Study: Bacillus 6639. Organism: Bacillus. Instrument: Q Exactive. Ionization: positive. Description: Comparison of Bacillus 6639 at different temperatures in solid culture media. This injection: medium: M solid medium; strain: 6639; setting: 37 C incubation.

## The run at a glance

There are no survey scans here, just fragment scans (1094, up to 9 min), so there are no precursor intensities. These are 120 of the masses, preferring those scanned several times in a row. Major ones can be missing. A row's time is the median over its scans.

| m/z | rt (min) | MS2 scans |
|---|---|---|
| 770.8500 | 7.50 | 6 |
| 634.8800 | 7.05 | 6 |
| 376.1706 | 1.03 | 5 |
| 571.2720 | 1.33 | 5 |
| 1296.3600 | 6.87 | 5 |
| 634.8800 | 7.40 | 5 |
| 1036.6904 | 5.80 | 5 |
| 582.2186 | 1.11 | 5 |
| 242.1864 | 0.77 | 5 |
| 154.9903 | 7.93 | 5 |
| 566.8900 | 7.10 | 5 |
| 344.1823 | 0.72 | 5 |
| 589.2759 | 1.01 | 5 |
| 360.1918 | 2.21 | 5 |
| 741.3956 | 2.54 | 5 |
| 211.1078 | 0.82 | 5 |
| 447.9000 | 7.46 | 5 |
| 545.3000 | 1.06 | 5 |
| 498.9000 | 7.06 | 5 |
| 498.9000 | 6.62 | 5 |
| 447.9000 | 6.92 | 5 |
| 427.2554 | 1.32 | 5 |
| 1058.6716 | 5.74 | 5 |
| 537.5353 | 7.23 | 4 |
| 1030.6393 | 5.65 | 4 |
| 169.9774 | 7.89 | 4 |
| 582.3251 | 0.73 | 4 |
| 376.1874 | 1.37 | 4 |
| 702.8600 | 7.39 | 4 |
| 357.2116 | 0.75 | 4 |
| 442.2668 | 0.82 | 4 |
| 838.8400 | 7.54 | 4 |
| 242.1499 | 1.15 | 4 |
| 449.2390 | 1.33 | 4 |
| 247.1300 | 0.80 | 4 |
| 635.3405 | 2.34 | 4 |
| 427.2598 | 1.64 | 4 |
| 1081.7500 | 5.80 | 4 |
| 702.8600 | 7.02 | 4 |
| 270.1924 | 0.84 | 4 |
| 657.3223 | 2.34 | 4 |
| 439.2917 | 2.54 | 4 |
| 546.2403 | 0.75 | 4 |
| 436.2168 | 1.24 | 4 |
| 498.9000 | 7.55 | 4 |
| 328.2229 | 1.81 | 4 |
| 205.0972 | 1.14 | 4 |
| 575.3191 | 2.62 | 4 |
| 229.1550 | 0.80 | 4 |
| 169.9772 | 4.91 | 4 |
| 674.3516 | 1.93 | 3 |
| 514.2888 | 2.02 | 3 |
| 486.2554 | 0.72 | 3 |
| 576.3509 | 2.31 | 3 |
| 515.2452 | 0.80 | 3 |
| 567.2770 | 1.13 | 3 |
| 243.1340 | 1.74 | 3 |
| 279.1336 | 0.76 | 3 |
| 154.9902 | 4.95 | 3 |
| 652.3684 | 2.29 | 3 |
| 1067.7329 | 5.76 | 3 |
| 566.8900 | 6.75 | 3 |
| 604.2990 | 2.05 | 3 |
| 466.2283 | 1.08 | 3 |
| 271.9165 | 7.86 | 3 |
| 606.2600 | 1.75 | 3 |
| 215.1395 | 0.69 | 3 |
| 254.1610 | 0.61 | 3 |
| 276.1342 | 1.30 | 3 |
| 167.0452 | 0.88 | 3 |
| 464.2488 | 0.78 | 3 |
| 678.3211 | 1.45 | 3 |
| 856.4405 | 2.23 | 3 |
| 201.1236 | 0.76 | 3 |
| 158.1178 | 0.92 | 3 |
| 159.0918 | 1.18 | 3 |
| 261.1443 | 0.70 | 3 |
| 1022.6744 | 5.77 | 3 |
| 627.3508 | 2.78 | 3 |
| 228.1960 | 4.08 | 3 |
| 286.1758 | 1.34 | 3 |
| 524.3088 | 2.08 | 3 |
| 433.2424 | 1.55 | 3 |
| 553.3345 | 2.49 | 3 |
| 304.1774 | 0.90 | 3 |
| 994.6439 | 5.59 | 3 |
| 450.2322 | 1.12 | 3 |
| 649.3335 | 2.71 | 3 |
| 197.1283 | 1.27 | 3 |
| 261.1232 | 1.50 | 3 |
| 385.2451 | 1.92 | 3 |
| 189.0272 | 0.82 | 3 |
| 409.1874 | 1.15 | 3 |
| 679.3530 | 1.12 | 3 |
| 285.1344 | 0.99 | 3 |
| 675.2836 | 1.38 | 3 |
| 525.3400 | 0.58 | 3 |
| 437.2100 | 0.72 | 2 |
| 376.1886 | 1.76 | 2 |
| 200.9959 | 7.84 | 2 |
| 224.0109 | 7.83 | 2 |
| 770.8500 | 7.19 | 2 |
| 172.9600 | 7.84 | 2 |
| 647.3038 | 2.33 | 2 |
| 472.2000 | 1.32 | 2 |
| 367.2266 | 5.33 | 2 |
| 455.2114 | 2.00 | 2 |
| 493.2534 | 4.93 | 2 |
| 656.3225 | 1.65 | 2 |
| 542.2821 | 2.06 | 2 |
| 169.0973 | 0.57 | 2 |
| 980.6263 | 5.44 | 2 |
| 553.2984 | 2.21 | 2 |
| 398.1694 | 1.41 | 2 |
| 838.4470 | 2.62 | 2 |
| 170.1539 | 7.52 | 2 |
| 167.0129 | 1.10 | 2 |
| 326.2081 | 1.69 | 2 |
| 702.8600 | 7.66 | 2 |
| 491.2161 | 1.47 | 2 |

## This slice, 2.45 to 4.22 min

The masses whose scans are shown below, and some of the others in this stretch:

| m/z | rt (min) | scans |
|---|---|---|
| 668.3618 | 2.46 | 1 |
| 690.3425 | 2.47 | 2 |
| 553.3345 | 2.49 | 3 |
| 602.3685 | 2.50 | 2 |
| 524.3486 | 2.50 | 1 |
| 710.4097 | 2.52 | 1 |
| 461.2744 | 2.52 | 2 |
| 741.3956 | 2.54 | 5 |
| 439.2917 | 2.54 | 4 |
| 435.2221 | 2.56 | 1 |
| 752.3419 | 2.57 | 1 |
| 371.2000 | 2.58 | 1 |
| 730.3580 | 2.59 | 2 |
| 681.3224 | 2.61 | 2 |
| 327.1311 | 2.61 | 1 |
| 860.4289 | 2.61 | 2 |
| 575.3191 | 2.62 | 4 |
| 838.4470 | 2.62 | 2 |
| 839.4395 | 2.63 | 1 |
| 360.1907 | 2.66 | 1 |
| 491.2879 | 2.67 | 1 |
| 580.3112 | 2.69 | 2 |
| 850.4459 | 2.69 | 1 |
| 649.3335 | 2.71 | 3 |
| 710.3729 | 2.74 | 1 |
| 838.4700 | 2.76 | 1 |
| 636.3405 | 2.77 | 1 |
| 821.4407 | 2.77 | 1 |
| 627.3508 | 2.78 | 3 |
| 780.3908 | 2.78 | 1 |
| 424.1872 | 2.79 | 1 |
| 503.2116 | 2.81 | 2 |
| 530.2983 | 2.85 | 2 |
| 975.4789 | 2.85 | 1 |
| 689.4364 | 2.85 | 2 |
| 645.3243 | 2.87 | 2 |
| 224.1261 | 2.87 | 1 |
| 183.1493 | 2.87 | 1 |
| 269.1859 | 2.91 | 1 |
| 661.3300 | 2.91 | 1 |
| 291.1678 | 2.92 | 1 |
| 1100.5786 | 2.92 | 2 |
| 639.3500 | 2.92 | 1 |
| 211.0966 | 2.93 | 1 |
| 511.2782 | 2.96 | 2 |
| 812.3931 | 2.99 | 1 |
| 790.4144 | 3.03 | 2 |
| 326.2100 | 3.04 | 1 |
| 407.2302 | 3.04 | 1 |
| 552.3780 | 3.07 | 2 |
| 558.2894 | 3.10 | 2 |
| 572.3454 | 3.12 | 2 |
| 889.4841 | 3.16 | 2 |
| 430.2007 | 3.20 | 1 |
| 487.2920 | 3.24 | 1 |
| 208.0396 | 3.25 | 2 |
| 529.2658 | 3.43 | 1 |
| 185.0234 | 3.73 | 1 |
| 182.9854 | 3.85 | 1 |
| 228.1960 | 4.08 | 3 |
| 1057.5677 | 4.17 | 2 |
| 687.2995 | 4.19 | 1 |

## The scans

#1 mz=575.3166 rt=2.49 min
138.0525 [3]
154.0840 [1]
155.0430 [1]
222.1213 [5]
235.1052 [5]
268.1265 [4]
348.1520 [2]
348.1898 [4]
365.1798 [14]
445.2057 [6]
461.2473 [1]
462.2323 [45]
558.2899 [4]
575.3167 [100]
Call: C26H44N6NaO7+; most likely C26H44N6O7 as [M+Na]+. No structure assigned. (p = 0.97). Class: Polypeptides.
Structure candidates for C26H44N6O7 [M+Na]+, most likely first:
  0.43 CCC(C)C(NC(=O)C(N)CC(N)=O)C(=O)N1CCCC1C(=O)N1CCCC1C(=O)NC(CC(C)C)C(=O)O
  0.03 CCC(C)C(NC(=O)C1CCCN1C(=O)C1CCCN1C(=O)C(NC(=O)C(N)CC(N)=O)C(C)CC)C(=O)O (in silico)
  0.54 not listed
Peak assignments:
  138.0525: C5H9NNaO2+
  222.1213: C9H17N3NaO2+
  235.1052: C10H16N2NaO3+
  348.1898: C16H27N3NaO4+
  445.2057: C20H30N4NaO6+
  462.2323: C20H33N5NaO6+
  558.2899: C26H41N5NaO7+ (loss of NH3)
  575.3167: C26H44N6NaO7+ (precursor)

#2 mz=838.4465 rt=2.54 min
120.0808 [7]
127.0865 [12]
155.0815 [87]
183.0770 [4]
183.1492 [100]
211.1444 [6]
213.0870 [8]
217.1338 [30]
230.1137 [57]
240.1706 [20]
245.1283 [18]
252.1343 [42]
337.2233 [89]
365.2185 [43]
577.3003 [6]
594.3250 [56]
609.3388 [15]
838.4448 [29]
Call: C41H60N9O10+; most likely C41H59N9O10 as [M+H]+. No structure assigned. (p = 0.95). Class: Peptidomimetics.
Structure candidates for C41H59N9O10 [M+H]+, most likely first:
  0.45 CCC(C)C(NC(=O)C1CCCN1C(=O)CNC(=O)C1CCCN1C(=O)C(Cc1ccccc1)NC(=O)C1CCCN1)C(=O)N1CCCC1C(=O)NC(CC(N)=O)C(=O)O
  0.04 CC(C)CC(NC(=O)C1CCCN1C(=O)CNC(=O)C1CCCN1C(=O)C(Cc1ccccc1)NC(=O)C1CCCN1)C(=O)N1CCCC1C(=O)NC(CC(N)=O)C(=O)O (in silico)
  0.51 not listed
Peak assignments:
  120.0808: C8H10N+
  127.0865: C6H11N2O+
  155.0815: C7H11N2O2+
  183.0770: C8H11N2O3+
  183.1492: C10H19N2O+
  211.1444: C11H19N2O2+
  213.0870: C9H13N2O4+
  217.1338: C13H17N2O+
  230.1137: C9H16N3O4+
  240.1706: C12H22N3O2+
  245.1283: C14H17N2O2+
  252.1343: C12H18N3O3+
  838.4448: C41H60N9O10+ (precursor)

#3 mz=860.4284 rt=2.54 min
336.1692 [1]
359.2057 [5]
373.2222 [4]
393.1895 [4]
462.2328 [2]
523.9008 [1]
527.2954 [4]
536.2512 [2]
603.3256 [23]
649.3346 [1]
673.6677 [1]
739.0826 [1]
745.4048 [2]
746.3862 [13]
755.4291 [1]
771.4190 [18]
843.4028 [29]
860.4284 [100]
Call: Appears at about the same time as scan 2, and the two masses fit one molecule, C41H59N9O10, as [M+H]+ there and [M+Na]+ here. That would make the ion C41H59N9NaO10+.
Structure candidates for C41H59N9O10 [M+Na]+, most likely first:
  0.22 CCC(C)C(NC(=O)C1CCCN1C(=O)CNC(=O)C1CCCN1C(=O)C(Cc1ccccc1)NC(=O)C1CCCN1)C(=O)N1CCCC1C(=O)NC(CC(N)=O)C(=O)O
  0.09 CC(C)CC(NC(=O)C1CCCN1C(=O)CNC(=O)C1CCCN1C(=O)C(Cc1ccccc1)NC(=O)C1CCCN1)C(=O)N1CCCC1C(=O)NC(CC(N)=O)C(=O)O (in silico)
  0.69 not listed
Peak assignments:
  843.4028: C41H56N8NaO10+ (loss of NH3)
  860.4284: C41H59N9NaO10+ (precursor)

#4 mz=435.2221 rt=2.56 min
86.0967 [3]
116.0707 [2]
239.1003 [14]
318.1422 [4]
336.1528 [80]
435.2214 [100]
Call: C19H32N4NaO6+; most likely C19H32N4O6 as [M+Na]+. No structure assigned. (p = 0.90).
Peak assignments:
  86.0967: C5H12N+
  239.1003: C9H16N2NaO4+
  318.1422: C14H21N3NaO4+
  336.1528: C14H23N3NaO5+ (loss of C5H9NO)
  435.2214: C19H32N4NaO6+ (precursor)

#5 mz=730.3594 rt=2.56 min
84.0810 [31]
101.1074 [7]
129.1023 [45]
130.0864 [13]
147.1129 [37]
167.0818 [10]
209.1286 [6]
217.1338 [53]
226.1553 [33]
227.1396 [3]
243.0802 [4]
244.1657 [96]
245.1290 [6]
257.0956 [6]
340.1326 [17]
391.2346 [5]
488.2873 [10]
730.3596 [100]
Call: C35H52N7O8S+; most likely C35H51N7O8S as [M+H]+. No structure assigned. (p = 0.97). Class: Carboxylic acids and derivatives.
Peak assignments:
  84.0810: C5H10N+
  101.1074: C5H13N2+
  129.1023: C6H13N2O+
  130.0864: C6H12NO2+
  147.1129: C6H15N2O2+
  167.0818: C8H11N2O2+
  209.1286: C11H17N2O2+
  217.1338: C13H17N2O+
  226.1553: C11H20N3O2+
  244.1657: C11H22N3O3+
  245.1290: C14H17N2O2+
  730.3596: C35H52N7O8S+ (precursor)

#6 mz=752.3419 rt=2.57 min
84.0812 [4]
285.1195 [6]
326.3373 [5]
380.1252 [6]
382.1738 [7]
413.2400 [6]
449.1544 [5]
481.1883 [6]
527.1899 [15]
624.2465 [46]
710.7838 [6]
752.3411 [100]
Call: Elutes with scan 5, and the two masses fit one molecule, C35H51N7O8S, as [M+H]+ there and [M+Na]+ here. So this ion is probably C35H51N7NaO8S+.
Structure candidates for C35H51N7O8S [M+Na]+, most likely first:
  0.19 CSCCC(NC(=O)C1CCC(=O)N1)C(=O)N1CCCC1C(=O)NC(Cc1ccccc1)C(=O)N1CCCC1C(=O)NC(CCCCN)C(=O)O (in silico)
  0.81 not listed
Peak assignments:
  84.0812: C5H10N+
  285.1195: C11H17N4O5+
  752.3411: C35H51N7NaO8S+ (precursor)

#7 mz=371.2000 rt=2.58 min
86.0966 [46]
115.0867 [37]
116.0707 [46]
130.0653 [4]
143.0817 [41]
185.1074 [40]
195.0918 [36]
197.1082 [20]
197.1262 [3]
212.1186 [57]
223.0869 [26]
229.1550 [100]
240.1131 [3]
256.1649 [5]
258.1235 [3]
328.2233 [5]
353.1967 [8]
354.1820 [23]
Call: Ranked ion formulas (unconfirmed): C18H31N2O4S+ 0.35. Low-mass fragments fit 143.0817 C6H11N2O2+, 116.0707 C5H10NO2+, 115.0867 C5H11N2O+, 86.0966 C5H12N+.

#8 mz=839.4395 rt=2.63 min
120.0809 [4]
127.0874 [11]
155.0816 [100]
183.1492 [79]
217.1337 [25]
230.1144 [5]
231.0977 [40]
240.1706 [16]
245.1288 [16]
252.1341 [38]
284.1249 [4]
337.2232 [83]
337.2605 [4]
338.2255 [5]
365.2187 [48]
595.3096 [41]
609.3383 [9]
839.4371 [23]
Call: Low-mass fragments fit 155.0816 C7H11N2O2+, 127.0874 C6H11N2O+.

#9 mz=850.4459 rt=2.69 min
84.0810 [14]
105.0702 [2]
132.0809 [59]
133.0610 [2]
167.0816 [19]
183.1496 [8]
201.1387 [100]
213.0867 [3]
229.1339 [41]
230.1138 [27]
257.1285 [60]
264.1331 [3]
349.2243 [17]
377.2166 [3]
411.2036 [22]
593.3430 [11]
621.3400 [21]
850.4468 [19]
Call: Best ion formula, uncertain: C42H60N9O10+. (p = 0.59).
Peak assignments:
  84.0810: C5H10N+
  132.0809: C9H10N+
  167.0816: C8H11N2O2+
  183.1496: C10H19N2O+
  201.1387: C13H17N2+
  229.1339: C14H17N2O+
  257.1285: C15H17N2O2+
  349.2243: C18H29N4O3+
  850.4468: C42H60N9O10+ (precursor)

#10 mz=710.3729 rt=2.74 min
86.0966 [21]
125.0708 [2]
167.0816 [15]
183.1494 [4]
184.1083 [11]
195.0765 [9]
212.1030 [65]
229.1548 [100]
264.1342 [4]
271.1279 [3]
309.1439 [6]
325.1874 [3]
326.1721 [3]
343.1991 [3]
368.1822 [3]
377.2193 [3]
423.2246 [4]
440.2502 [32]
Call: Low-mass fragments fit 167.0816 C8H11N2O2+, 86.0966 C5H12N+.

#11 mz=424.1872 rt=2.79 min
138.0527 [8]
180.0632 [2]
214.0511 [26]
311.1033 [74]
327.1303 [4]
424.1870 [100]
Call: C18H31N3NaO5S+; most likely C18H31N3O5S as [M+Na]+. No structure assigned. (p = 0.89). Class: Carboxylic acids and derivatives.
Peak assignments:
  138.0527: C5H9NNaO2+
  214.0511: C7H13NNaO3S+
  311.1033: C12H20N2NaO4S+
  424.1870: C18H31N3NaO5S+ (precursor)

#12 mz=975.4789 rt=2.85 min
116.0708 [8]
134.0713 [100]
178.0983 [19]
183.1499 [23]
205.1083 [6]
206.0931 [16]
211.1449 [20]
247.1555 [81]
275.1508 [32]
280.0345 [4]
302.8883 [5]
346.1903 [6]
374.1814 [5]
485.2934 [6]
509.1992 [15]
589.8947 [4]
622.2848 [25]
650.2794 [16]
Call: Low-mass fragments fit 134.0713 C7H8N3+, 116.0708 C5H10NO2+.

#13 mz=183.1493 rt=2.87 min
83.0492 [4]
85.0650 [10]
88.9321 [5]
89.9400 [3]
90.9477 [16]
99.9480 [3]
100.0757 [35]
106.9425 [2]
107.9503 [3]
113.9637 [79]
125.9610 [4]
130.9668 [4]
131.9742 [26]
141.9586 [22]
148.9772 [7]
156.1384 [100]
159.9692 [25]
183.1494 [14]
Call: Best ion formula, uncertain: C10H19N2O+. May be an in-source fragment. Some main peaks are unassigned, so the spectrum may be mixed.

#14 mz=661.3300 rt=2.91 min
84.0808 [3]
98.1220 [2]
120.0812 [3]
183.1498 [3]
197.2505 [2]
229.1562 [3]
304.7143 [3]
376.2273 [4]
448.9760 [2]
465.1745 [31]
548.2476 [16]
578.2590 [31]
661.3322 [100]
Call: Best ion formula, uncertain: C33H46N6NaO7+. (p = 0.61).
Peak assignments:
  84.0808: C5H10N+
  120.0812: C8H10N+
  183.1498: C10H19N2O+
  229.1562: C14H22NaO+
  376.2273: C25H30NO2+
  465.1745: C22H26N4NaO6+
  548.2476: C27H35N5NaO6+
  661.3322: C33H46N6NaO7+ (precursor)

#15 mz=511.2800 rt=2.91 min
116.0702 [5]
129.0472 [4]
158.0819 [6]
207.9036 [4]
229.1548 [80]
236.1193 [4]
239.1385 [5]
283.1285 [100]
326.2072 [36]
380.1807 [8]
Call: Best ion formula, uncertain: C24H39N4O8+. (p = 0.66).
Peak assignments:
  116.0702: C5H10NO2+
  158.0819: C7H12NO3+
  229.1548: C11H21N2O3+
  236.1193: C15H14N3+
  239.1385: C12H19N2O3+
  283.1285: C13H19N2O5+
  326.2072: C16H28N3O4+
  380.1807: C18H26N3O6+

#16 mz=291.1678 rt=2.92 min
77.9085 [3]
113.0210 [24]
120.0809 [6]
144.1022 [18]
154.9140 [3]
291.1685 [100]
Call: Best ion formula, uncertain: C14H24N2NaO3+. (p = 0.83).
Peak assignments:
  113.0210: C3H6NaO3+
  120.0809: C8H10N+
  144.1022: C7H14NO2+
  291.1685: C14H24N2NaO3+ (precursor)

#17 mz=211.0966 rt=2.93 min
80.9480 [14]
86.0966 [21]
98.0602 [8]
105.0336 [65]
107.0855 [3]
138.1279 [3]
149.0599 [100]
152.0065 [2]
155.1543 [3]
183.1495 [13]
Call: Unknown.

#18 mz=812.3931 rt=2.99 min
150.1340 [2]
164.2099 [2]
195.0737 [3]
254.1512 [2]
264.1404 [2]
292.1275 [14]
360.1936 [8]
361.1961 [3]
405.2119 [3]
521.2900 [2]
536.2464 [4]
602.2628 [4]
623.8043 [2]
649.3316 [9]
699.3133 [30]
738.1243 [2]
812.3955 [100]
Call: [M+Na]+ of C41H55N7O9; a weak lead is CCC(C)C(NC(=O)C1CCCN1C(=O)CNC(=O)C1CCCN1C(=O)C(Cc1ccccc1)NC(=O)C1CCCN1C(=O)C(N)Cc1ccc(O)cc1)C(=O)O or something close to it. (p = 0.53).
Peak assignments:
  195.0737: C7H12N2NaO3+
  812.3955: C41H55N7NaO9+ (precursor)

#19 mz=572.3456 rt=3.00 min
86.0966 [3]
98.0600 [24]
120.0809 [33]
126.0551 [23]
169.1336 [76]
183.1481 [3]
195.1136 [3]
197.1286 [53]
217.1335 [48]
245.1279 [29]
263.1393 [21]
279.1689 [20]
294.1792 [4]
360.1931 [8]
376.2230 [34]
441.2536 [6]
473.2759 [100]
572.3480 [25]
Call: [M+H]+ of C30H45N5O6; a weak lead is CC(C)CC(NC(=O)C(Cc1ccccc1)NC(=O)C1CCCN1C(=O)C1CCCN1C(=O)C(N)C(C)C)C(=O)O or something close to it. (p = 0.57). Class: Polypeptides.
Peak assignments:
  98.0600: C5H8NO+
  120.0809: C8H10N+
  126.0551: C6H8NO2+
  169.1336: C9H17N2O+
  197.1286: C10H17N2O2+
  217.1335: C13H17N2O+
  245.1279: C14H17N2O2+
  263.1393: C14H19N2O3+
  360.1931: C19H26N3O4+
  376.2230: C20H30N3O4+
  441.2536: C29H33N2O2+
  473.2759: C25H37N4O5+ (loss of C5H9NO)
  572.3480: C30H46N5O6+ (precursor)

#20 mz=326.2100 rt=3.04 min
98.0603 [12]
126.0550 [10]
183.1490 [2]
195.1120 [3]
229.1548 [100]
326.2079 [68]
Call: Low-mass fragments fit 126.0550 C6H8NO2+, 98.0603 C5H8NO+.

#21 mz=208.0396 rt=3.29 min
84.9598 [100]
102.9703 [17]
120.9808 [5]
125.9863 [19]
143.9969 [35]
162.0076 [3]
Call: Reads as calcium adduct ion (CaC7H10N3O2+). (p = 0.80)

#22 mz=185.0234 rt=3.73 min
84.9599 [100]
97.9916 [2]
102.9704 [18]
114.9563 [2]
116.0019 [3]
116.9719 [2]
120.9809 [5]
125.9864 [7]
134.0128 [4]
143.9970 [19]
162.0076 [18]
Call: Reads as calcium adduct ion (CaC5H9N2O3+). (p = 0.93)

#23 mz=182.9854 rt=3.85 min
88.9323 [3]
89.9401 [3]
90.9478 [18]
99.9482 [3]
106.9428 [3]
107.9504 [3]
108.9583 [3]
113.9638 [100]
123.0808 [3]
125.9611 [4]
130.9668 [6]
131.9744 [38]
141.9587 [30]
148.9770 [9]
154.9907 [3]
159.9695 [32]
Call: Reads as inorganic or metal-containing ion. (p = 0.80)

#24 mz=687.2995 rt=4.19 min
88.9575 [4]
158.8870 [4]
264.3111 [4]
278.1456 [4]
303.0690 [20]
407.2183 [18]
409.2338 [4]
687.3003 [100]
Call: C34H48NaO13+; most likely C34H48O13 as [M+Na]+. No structure assigned. (p = 0.73).
Peak assignments:
  303.0690: C10H16NaO9+
  407.2183: C24H32NaO4+
  409.2338: C24H34NaO4+
  687.3003: C34H48NaO13+ (precursor)

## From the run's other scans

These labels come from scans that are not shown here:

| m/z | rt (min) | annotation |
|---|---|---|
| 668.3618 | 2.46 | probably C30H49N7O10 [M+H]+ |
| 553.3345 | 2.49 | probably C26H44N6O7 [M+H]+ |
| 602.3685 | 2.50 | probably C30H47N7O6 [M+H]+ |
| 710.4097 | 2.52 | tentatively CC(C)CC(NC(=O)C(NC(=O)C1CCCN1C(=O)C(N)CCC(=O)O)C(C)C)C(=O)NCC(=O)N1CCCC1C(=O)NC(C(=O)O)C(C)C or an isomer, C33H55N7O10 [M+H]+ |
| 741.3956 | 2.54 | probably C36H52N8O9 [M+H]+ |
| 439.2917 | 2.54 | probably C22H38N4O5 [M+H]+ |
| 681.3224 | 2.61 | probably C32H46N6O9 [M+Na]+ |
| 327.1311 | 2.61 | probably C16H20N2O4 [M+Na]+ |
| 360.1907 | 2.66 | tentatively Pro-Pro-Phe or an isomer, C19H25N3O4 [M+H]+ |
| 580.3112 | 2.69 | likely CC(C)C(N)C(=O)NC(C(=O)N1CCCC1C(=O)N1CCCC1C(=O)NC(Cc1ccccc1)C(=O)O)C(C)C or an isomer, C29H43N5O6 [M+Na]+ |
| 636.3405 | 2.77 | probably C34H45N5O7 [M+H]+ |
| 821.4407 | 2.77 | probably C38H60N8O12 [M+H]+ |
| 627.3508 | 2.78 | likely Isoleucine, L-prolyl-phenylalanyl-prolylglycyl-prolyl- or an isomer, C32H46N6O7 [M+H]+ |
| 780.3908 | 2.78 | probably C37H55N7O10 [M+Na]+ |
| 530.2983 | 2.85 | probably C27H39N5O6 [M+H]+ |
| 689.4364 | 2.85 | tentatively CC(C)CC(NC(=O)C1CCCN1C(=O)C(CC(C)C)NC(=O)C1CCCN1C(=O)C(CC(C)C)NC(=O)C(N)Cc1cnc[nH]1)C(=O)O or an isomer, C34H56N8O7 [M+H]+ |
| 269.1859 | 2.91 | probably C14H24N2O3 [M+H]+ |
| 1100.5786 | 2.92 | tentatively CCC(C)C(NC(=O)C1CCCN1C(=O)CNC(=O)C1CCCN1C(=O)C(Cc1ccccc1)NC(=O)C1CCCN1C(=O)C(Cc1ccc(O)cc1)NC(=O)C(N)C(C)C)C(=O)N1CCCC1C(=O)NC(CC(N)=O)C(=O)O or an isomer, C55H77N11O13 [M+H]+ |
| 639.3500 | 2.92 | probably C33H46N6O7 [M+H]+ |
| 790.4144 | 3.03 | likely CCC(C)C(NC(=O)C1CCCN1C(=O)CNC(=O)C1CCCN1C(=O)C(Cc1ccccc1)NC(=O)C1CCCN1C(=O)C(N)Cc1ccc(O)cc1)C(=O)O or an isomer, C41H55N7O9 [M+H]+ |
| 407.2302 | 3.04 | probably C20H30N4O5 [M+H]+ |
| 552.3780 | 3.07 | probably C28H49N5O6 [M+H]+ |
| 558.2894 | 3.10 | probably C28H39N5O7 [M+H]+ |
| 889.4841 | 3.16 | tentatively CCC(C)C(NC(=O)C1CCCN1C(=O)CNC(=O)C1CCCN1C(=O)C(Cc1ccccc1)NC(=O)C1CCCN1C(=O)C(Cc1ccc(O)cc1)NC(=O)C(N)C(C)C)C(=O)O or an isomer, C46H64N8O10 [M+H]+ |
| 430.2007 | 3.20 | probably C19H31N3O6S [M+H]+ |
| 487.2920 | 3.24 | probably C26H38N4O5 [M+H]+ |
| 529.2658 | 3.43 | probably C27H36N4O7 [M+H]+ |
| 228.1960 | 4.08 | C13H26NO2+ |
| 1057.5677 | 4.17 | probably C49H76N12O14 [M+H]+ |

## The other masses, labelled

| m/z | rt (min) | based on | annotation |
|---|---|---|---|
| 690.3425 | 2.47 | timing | probably [M+Na]+ of the molecule that gives 668.3618 (C30H49N7O10) |
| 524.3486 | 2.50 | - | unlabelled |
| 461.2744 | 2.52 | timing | probably [M+Na]+ of the molecule that gives 439.2917 (C22H38N4O5) |
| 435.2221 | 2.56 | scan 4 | probably C19H32N4O6 [M+Na]+ |
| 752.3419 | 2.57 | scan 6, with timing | probably [M+Na]+ of the molecule that gives 730.3580 (C35H51N7O8S) |
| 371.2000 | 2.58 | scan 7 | unlabelled |
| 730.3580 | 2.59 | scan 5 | probably C35H51N7O8S [M+H]+ |
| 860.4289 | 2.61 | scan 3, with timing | probably [M+Na]+ of the molecule that gives 838.4470 (C41H59N9O10) |
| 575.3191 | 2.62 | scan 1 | probably C26H44N6O7 [M+Na]+ |
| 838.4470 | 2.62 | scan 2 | probably C41H59N9O10 [M+H]+ |
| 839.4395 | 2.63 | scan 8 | unlabelled |
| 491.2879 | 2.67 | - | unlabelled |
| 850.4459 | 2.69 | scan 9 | tentatively C42H60N9O10+ |
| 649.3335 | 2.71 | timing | probably [M+Na]+ of the molecule that gives 627.3508 (C32H46N6O7) |
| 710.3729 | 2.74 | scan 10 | unlabelled |
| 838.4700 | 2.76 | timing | probably [M+NH4]+ of the molecule that gives 821.4407 (C38H60N8O12) |
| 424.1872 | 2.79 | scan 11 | probably C18H31N3O5S [M+Na]+ |
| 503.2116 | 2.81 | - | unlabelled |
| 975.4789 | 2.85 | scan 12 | unlabelled |
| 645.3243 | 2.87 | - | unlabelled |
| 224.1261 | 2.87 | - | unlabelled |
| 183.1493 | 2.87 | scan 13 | tentatively C10H19N2O+ (the spectrum may be mixed) |
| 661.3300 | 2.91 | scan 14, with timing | probably [M+Na]+ of the molecule that gives 639.3500 (C33H46N6O7) |
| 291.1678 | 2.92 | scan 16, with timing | probably [M+Na]+ of the molecule that gives 269.1859 (C14H24N2O3) |
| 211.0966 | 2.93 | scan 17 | unlabelled |
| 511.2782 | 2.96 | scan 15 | tentatively C24H39N4O8+ |
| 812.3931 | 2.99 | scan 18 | tentatively CCC(C)C(NC(=O)C1CCCN1C(=O)CNC(=O)C1CCCN1C(=O)C(Cc1ccccc1)NC(=O)C1CCCN1C(=O)C(N)Cc1ccc(O)cc1)C(=O)O or an isomer, C41H55N7O9 [M+Na]+ |
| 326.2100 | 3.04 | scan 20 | unlabelled |
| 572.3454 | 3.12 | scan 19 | tentatively CC(C)CC(NC(=O)C(Cc1ccccc1)NC(=O)C1CCCN1C(=O)C1CCCN1C(=O)C(N)C(C)C)C(=O)O or an isomer, C30H45N5O6 [M+H]+ |
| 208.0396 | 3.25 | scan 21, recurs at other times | probably a calcium adduct ion (perhaps background, or a peak's tail) |
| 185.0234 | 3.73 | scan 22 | probably a calcium adduct ion |
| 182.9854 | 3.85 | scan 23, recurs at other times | probably an inorganic or metal-containing ion (perhaps background, or a peak's tail) |
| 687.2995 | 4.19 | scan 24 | probably C34H48O13 [M+Na]+ |

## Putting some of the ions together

- At 2.46 min, 2 masses probably come from one molecule, C30H49N7O10: 668.3618 [M+H]+ and 690.3425 [M+Na]+.
- At 2.54 min, 2 masses probably come from one molecule, C22H38N4O5: 439.2917 [M+H]+ and 461.2744 [M+Na]+.
- At 2.59 min, 2 masses probably come from one molecule, C35H51N7O8S: 730.3580 [M+H]+ and 752.3419 [M+Na]+.
- At 2.62 min, 2 masses probably come from one molecule, C41H59N9O10: 838.4470 [M+H]+ and 860.4289 [M+Na]+.
- At 2.77 min, 2 masses probably come from one molecule, C38H60N8O12: 821.4407 [M+H]+ and 838.4700 [M+NH4]+.
- At 2.78 min, 2 masses probably come from one molecule, likely Isoleucine, L-prolyl-phenylalanyl-prolylglycyl-prolyl- or an isomer (C32H46N6O7): 627.3508 [M+H]+ and 649.3335 [M+Na]+.
- At 2.91 min, 2 masses probably come from one molecule, C14H24N2O3: 269.1859 [M+H]+ and 291.1678 [M+Na]+.
- At 2.92 min, 2 masses probably come from one molecule, C33H46N6O7: 639.3500 [M+H]+ and 661.3300 [M+Na]+.